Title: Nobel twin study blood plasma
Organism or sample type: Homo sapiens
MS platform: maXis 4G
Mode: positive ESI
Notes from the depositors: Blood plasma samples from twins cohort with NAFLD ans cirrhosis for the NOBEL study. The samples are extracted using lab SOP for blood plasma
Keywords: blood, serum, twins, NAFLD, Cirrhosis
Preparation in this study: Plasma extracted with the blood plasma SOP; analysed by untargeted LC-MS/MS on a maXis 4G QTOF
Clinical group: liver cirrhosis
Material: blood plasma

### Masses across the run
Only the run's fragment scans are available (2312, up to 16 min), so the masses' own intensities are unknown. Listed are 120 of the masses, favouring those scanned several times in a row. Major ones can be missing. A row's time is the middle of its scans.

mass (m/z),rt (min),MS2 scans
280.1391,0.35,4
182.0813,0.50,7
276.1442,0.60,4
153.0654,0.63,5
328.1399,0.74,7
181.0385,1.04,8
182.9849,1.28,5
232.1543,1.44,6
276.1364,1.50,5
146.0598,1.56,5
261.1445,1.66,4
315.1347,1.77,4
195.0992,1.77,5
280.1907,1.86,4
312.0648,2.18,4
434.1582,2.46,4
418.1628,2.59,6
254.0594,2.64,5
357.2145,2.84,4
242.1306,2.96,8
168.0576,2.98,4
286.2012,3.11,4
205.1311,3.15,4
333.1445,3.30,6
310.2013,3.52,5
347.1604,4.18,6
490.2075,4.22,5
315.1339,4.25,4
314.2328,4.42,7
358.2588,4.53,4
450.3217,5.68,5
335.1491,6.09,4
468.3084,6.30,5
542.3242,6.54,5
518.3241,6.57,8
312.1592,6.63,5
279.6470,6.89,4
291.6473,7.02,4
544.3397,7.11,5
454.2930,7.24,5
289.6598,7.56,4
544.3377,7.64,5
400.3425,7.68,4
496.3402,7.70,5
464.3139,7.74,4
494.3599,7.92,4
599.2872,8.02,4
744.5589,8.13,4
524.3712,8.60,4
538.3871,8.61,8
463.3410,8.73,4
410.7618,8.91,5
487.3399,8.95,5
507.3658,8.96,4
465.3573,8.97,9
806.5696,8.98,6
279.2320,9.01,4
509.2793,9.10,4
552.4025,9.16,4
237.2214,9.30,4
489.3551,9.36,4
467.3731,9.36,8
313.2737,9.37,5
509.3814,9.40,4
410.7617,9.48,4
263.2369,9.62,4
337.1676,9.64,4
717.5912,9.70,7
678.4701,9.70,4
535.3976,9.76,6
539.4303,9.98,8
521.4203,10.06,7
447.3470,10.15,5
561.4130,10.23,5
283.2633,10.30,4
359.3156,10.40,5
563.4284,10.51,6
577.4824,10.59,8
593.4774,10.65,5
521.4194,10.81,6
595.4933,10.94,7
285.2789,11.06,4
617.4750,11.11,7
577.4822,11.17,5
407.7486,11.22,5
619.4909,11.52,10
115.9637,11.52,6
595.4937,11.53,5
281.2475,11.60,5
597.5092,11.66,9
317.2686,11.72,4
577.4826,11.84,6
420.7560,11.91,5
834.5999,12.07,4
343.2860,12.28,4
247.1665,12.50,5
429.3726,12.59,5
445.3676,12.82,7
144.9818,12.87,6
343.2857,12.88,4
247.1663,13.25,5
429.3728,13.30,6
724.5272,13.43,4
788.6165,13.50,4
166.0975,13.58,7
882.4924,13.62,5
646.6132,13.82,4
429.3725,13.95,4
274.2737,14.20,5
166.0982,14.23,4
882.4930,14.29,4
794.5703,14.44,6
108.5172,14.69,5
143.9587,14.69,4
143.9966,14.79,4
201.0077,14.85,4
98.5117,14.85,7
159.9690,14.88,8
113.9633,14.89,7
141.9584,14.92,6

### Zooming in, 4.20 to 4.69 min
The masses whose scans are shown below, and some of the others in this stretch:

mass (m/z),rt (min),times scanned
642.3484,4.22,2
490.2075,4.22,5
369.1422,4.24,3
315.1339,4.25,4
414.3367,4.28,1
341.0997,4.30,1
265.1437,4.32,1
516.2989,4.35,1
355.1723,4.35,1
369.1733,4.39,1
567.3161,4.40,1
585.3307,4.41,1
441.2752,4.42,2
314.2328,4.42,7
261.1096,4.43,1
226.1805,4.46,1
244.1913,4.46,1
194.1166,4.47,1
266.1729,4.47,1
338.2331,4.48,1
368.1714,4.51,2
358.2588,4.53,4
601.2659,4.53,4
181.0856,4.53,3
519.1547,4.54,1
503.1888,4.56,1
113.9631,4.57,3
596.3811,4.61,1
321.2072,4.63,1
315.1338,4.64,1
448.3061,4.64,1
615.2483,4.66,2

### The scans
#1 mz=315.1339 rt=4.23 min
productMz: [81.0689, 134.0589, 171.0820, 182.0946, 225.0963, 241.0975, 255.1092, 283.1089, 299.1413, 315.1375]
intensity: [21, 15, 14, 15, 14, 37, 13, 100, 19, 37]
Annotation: Tentative composition C17H19N2O4+.

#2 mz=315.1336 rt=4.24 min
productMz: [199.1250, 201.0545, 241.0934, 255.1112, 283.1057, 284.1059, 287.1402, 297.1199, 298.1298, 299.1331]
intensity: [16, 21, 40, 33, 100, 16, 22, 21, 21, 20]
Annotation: Losses from the precursor: C2H4O2 to 255.1112.

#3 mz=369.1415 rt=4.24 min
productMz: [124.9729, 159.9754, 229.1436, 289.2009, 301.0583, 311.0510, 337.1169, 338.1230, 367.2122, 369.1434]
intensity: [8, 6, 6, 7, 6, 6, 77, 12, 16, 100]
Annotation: Tentative composition C18H22N2NaO5+. Another ion of the same compound would help confirm this.

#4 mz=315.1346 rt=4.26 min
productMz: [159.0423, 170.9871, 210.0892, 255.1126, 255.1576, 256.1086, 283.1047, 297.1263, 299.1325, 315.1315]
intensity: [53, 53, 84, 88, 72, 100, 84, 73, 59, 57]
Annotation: Tentative composition C17H19N2O4+. A better scan would help confirm this.

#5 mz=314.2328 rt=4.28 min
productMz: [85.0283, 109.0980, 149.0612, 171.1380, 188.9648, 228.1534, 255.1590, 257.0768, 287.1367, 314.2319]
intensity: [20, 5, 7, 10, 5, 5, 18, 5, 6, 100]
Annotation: Tentative composition C17H32NO4+.

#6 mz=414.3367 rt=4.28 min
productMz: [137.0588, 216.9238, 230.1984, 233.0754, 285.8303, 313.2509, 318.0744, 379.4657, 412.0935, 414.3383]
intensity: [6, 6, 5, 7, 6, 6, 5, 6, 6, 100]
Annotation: Tentative composition C27H44NO2+.

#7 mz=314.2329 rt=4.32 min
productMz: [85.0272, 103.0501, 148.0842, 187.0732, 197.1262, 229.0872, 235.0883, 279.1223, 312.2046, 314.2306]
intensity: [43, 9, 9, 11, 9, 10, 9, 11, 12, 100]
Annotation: Ion formula C17H32NO4+; adduct and structure open. A better scan would help confirm this.

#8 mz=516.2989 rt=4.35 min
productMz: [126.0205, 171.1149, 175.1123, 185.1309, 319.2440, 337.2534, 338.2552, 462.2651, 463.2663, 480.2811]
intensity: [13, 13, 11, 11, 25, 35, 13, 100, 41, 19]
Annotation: Tentatively Taurocholic acid, CC(CCC(=O)NCCS(=O)(=O)O)C1CCC2C3C(O)CC4CC(O)CCC4(C)C3CC(O)C12C or a related isomer (C26H45NO7S, [M+H]+). (p = 0.57). Class: Steroids and steroid derivatives.
Peak assignments: 175.1123 C12H15O+ | 319.2440 C21H35S+ | 462.2651 C26H40NO4S+ (loss of 3 H2O)

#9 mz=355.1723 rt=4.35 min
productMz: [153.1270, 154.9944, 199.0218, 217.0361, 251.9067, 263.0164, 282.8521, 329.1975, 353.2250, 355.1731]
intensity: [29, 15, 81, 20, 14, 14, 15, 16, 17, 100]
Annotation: C16H28NaO7+; most likely C16H28O7 as [M+Na]+. No structure assigned.

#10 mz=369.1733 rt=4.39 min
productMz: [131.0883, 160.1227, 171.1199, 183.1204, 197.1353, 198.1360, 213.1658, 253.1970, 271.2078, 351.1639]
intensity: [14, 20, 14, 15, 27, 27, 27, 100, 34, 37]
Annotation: C19H29O5S+; most likely C19H28O5S as [M+H]+. No structure assigned.

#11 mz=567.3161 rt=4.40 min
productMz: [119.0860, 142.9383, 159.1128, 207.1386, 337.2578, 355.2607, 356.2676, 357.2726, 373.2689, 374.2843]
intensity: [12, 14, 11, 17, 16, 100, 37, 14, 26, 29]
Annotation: Ion formula C30H47O10+; adduct and structure open. A better scan would help confirm this.

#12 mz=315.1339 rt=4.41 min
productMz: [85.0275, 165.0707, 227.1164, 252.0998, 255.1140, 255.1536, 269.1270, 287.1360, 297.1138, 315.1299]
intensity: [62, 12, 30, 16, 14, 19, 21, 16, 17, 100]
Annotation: Losses from the precursor: CH2O2 to 269.1270.

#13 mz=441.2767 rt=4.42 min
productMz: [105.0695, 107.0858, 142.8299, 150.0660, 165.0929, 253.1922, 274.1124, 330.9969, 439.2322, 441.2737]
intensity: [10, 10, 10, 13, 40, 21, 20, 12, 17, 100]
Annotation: Small ions: 107.0858 C8H11+, 105.0695 C8H9+.

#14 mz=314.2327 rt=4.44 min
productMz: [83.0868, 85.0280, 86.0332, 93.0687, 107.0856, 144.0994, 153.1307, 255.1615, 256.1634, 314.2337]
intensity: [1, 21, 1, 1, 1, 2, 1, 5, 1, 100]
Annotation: Ion formula C17H32NO4+; adduct and structure open. A better scan would help confirm this. (p = 0.97).
Peak assignments: 85.0280 C4H5O2+ | 314.2337 C17H32NO4+ precursor

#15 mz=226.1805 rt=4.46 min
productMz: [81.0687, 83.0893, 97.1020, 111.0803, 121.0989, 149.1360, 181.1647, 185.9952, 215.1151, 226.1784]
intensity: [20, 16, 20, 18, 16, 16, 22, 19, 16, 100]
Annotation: Ion formula C13H24NO2+; adduct and structure open. A better scan would help confirm this. Much of the strong signal is not assigned to this ion.

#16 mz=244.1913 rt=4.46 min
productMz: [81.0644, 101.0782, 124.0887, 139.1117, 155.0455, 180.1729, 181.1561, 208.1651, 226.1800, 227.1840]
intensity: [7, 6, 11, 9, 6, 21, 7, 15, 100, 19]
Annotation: C13H26NO3+; most likely C13H25NO3 as [M+H]+. No structure assigned. (p = 0.80).
Peak assignments: 139.1117 C9H15O+ | 226.1800 C13H24NO2+ (loss of H2O)
Ranked candidates for C13H25NO3 [M+H]+: 0.45 N-Undecanoylglycine, CCCCCCCCCCC(=O)NCC(=O)O | 0.55 not listed

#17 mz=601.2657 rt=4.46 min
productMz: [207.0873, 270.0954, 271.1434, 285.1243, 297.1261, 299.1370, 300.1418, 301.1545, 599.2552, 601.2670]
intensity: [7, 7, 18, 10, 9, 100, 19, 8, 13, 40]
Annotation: Tentative composition C33H37N4O7+.

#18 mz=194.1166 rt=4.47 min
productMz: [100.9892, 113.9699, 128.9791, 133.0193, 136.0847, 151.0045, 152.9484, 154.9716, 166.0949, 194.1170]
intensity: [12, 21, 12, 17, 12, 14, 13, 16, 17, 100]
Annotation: Tentative composition C11H16NO2+. A better scan would help confirm this. Much of the strong signal is not assigned to this ion.

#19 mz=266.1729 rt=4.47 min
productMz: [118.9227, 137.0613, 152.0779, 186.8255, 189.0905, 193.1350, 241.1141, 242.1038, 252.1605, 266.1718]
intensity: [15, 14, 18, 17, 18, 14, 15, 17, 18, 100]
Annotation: Appears at about the same time as scan 16, and together they fit one molecule, C13H25NO3, as [M+H]+ there and [M+Na]+ here. So this ion is probably C13H25NNaO3+.

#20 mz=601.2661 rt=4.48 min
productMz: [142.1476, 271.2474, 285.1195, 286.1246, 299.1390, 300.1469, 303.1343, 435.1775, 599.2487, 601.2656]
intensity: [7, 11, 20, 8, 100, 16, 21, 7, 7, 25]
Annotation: Tentative composition C33H37N4O7+. (p = 0.55). Class: Tetrapyrroles and derivatives.
Peak assignments: 285.1195 C11H17N4O5+ | 299.1390 C17H19N2O3+ | 300.1469 C17H20N2O3+• | 303.1343 C16H19N2O4+ | 601.2656 C33H37N4O7+ precursor

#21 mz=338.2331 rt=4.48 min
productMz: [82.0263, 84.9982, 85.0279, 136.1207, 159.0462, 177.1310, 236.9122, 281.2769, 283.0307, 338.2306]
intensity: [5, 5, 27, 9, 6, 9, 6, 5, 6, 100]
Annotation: Tentative composition C19H32NO4+. A better scan would help confirm this.

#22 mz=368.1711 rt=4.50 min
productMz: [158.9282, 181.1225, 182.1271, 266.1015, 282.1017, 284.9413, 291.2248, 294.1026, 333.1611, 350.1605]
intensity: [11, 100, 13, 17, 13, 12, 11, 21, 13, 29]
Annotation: Ranked ion formulas (unconfirmed): C18H26NO7+, score 0.52. If right, neutral C18H25NO7, [M+H]+. Assuming C18H26NO7+: fragments: 350.1605 C18H24NO6+, 266.1015 C13H16NO5+, 181.1225 C11H17O2+. Losses from the precursor: H2O to 350.1605.

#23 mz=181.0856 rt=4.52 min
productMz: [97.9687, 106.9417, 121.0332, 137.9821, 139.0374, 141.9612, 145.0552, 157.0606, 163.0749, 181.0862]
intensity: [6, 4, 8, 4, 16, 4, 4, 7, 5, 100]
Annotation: Losses from the precursor: H2O to 163.0749, C3H6 to 139.0374.

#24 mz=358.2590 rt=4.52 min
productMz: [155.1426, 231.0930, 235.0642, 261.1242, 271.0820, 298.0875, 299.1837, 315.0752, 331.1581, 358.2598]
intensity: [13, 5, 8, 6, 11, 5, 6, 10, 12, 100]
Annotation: Tentative composition C19H36NO5+. A better scan would help confirm this.

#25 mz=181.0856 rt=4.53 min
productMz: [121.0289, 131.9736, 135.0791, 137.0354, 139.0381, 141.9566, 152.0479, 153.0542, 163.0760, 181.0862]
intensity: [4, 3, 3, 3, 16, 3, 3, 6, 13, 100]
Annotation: Ion formula C10H13O3+; adduct and structure open. (p = 0.99).
Peak assignments: 121.0289 C7H5O2+ (loss of C3H8O) | 139.0381 C7H7O3+ (loss of C3H6) | 153.0542 C8H9O3+ (loss of C2H4) | 163.0760 C10H11O2+ (loss of H2O) | 181.0862 C10H13O3+ precursor

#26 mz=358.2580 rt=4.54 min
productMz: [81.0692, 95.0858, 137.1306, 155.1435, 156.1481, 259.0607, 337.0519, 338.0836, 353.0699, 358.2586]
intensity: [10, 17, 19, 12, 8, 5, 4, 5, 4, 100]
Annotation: Tentative composition C19H36NO5+. A better scan would help confirm this.

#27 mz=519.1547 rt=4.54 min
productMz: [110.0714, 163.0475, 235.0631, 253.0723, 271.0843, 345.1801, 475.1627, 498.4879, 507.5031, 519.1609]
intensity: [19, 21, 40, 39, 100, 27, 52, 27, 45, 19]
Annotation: Small ions: 110.0714 C5H8N3+.

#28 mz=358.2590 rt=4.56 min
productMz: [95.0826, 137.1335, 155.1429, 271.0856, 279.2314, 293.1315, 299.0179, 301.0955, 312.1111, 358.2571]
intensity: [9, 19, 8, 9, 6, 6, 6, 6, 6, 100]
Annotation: Tentative composition C19H36NO5+. A better scan would help confirm this.

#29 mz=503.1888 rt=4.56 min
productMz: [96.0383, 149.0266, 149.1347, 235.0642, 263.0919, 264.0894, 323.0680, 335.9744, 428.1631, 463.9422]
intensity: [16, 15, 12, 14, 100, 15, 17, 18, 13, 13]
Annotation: Tentative composition C24H32NaO10+. A better scan would help confirm this. Much of the strong signal is not assigned to this ion.

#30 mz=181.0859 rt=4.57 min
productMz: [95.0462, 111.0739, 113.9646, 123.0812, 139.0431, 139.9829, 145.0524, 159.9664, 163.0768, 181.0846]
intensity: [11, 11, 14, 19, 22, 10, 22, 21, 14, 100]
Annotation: C10H13O3+; most likely C10H12O3 as [M+H]+. No structure assigned.

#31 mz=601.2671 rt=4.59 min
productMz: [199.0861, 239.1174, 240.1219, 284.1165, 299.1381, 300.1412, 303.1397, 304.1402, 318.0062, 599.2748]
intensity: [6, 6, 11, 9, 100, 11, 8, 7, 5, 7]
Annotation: Tentative composition C33H37N4O7+. A better scan would help confirm this. (p = 0.83).
Peak assignments: 199.0861 C12H11N2O+ | 239.1174 C15H15N2O+ | 240.1219 C12H18NO4+ | 299.1381 C17H19N2O3+

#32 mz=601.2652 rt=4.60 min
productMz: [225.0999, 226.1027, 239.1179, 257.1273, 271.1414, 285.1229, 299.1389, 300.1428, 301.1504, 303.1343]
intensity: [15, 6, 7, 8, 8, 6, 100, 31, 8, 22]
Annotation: C33H37N4O7+; most likely C33H36N4O7 as [M+H]+. No structure assigned. (p = 0.76).
Peak assignments: 225.0999 C11H15NO4+• | 239.1179 C15H15N2O+ | 257.1273 C15H17N2O2+ | 285.1229 C16H17N2O3+ | 299.1389 C17H19N2O3+ | 301.1504 C12H21N4O5+ | 303.1343 C16H19N2O4+

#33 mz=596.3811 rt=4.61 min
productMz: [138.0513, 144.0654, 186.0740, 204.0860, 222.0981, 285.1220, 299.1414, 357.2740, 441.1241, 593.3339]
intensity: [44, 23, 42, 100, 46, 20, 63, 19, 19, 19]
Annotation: Tentative composition C32H54NO9+. A better scan would help confirm this.

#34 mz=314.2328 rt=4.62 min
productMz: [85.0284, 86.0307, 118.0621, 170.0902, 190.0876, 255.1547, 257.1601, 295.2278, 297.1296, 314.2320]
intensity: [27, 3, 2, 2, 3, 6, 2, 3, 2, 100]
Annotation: Tentative composition C17H32NO4+. (p = 0.69). Class: Fatty Acyls.
Peak assignments: 85.0284 C4H5O2+ | 314.2320 C17H32NO4+ precursor

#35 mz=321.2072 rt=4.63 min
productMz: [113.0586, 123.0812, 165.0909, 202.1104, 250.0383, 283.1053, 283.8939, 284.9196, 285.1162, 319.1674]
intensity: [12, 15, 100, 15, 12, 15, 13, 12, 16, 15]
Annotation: Tentative composition C19H29O4+. A better scan would help confirm this.

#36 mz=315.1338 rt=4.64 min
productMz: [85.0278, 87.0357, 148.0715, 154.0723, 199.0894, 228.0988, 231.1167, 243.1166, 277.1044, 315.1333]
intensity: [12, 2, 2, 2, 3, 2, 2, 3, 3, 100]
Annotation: Tentative composition C17H19N2O4+.

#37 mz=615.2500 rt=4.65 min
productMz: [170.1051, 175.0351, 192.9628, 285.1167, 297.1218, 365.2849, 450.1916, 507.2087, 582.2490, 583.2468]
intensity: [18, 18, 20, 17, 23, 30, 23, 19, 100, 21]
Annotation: Not annotated.

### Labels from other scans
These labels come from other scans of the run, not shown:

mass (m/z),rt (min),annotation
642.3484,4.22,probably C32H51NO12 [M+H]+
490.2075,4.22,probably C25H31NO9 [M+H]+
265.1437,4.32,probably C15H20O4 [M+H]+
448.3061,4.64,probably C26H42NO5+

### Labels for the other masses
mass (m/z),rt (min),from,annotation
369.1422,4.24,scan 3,tentatively C18H22N2NaO5+
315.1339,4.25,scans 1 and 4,tentatively C17H19N2O4+
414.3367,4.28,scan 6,tentatively C27H44NO2+
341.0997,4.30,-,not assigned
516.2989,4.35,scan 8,"tentatively Taurocholic acid or an isomer, C26H45NO7S [M+H]+"
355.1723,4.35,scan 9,probably C16H28O7 [M+Na]+
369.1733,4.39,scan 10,probably C19H28O5S [M+H]+
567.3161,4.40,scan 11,probably C30H47O10+
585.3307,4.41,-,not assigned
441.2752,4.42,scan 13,not assigned
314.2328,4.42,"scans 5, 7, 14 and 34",tentatively C17H32NO4+
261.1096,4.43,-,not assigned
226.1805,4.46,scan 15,probably C13H24NO2+ (the spectrum may be mixed)
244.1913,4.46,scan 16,probably C13H25NO3 [M+H]+
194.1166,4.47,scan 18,tentatively C11H16NO2+ (the spectrum may be mixed)
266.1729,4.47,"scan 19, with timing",probably [M+Na]+ of the molecule that gives 244.1913 (C13H25NO3)
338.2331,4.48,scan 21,tentatively C19H32NO4+
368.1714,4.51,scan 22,not assigned
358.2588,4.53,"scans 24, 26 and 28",tentatively C19H36NO5+
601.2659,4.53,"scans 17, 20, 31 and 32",probably C33H36N4O7 [M+H]+
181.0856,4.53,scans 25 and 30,probably C10H12O3 [M+H]+
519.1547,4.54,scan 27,not assigned
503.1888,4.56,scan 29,tentatively C24H32NaO10+ (the spectrum may be mixed)
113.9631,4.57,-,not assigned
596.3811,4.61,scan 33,tentatively C32H54NO9+
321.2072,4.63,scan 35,tentatively C19H29O4+
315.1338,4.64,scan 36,tentatively C17H19N2O4+
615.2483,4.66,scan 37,not assigned

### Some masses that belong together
- At 4.46 min, 2 masses probably come from one molecule, C13H25NO3: 244.1913 [M+H]+ and 266.1729 [M+Na]+.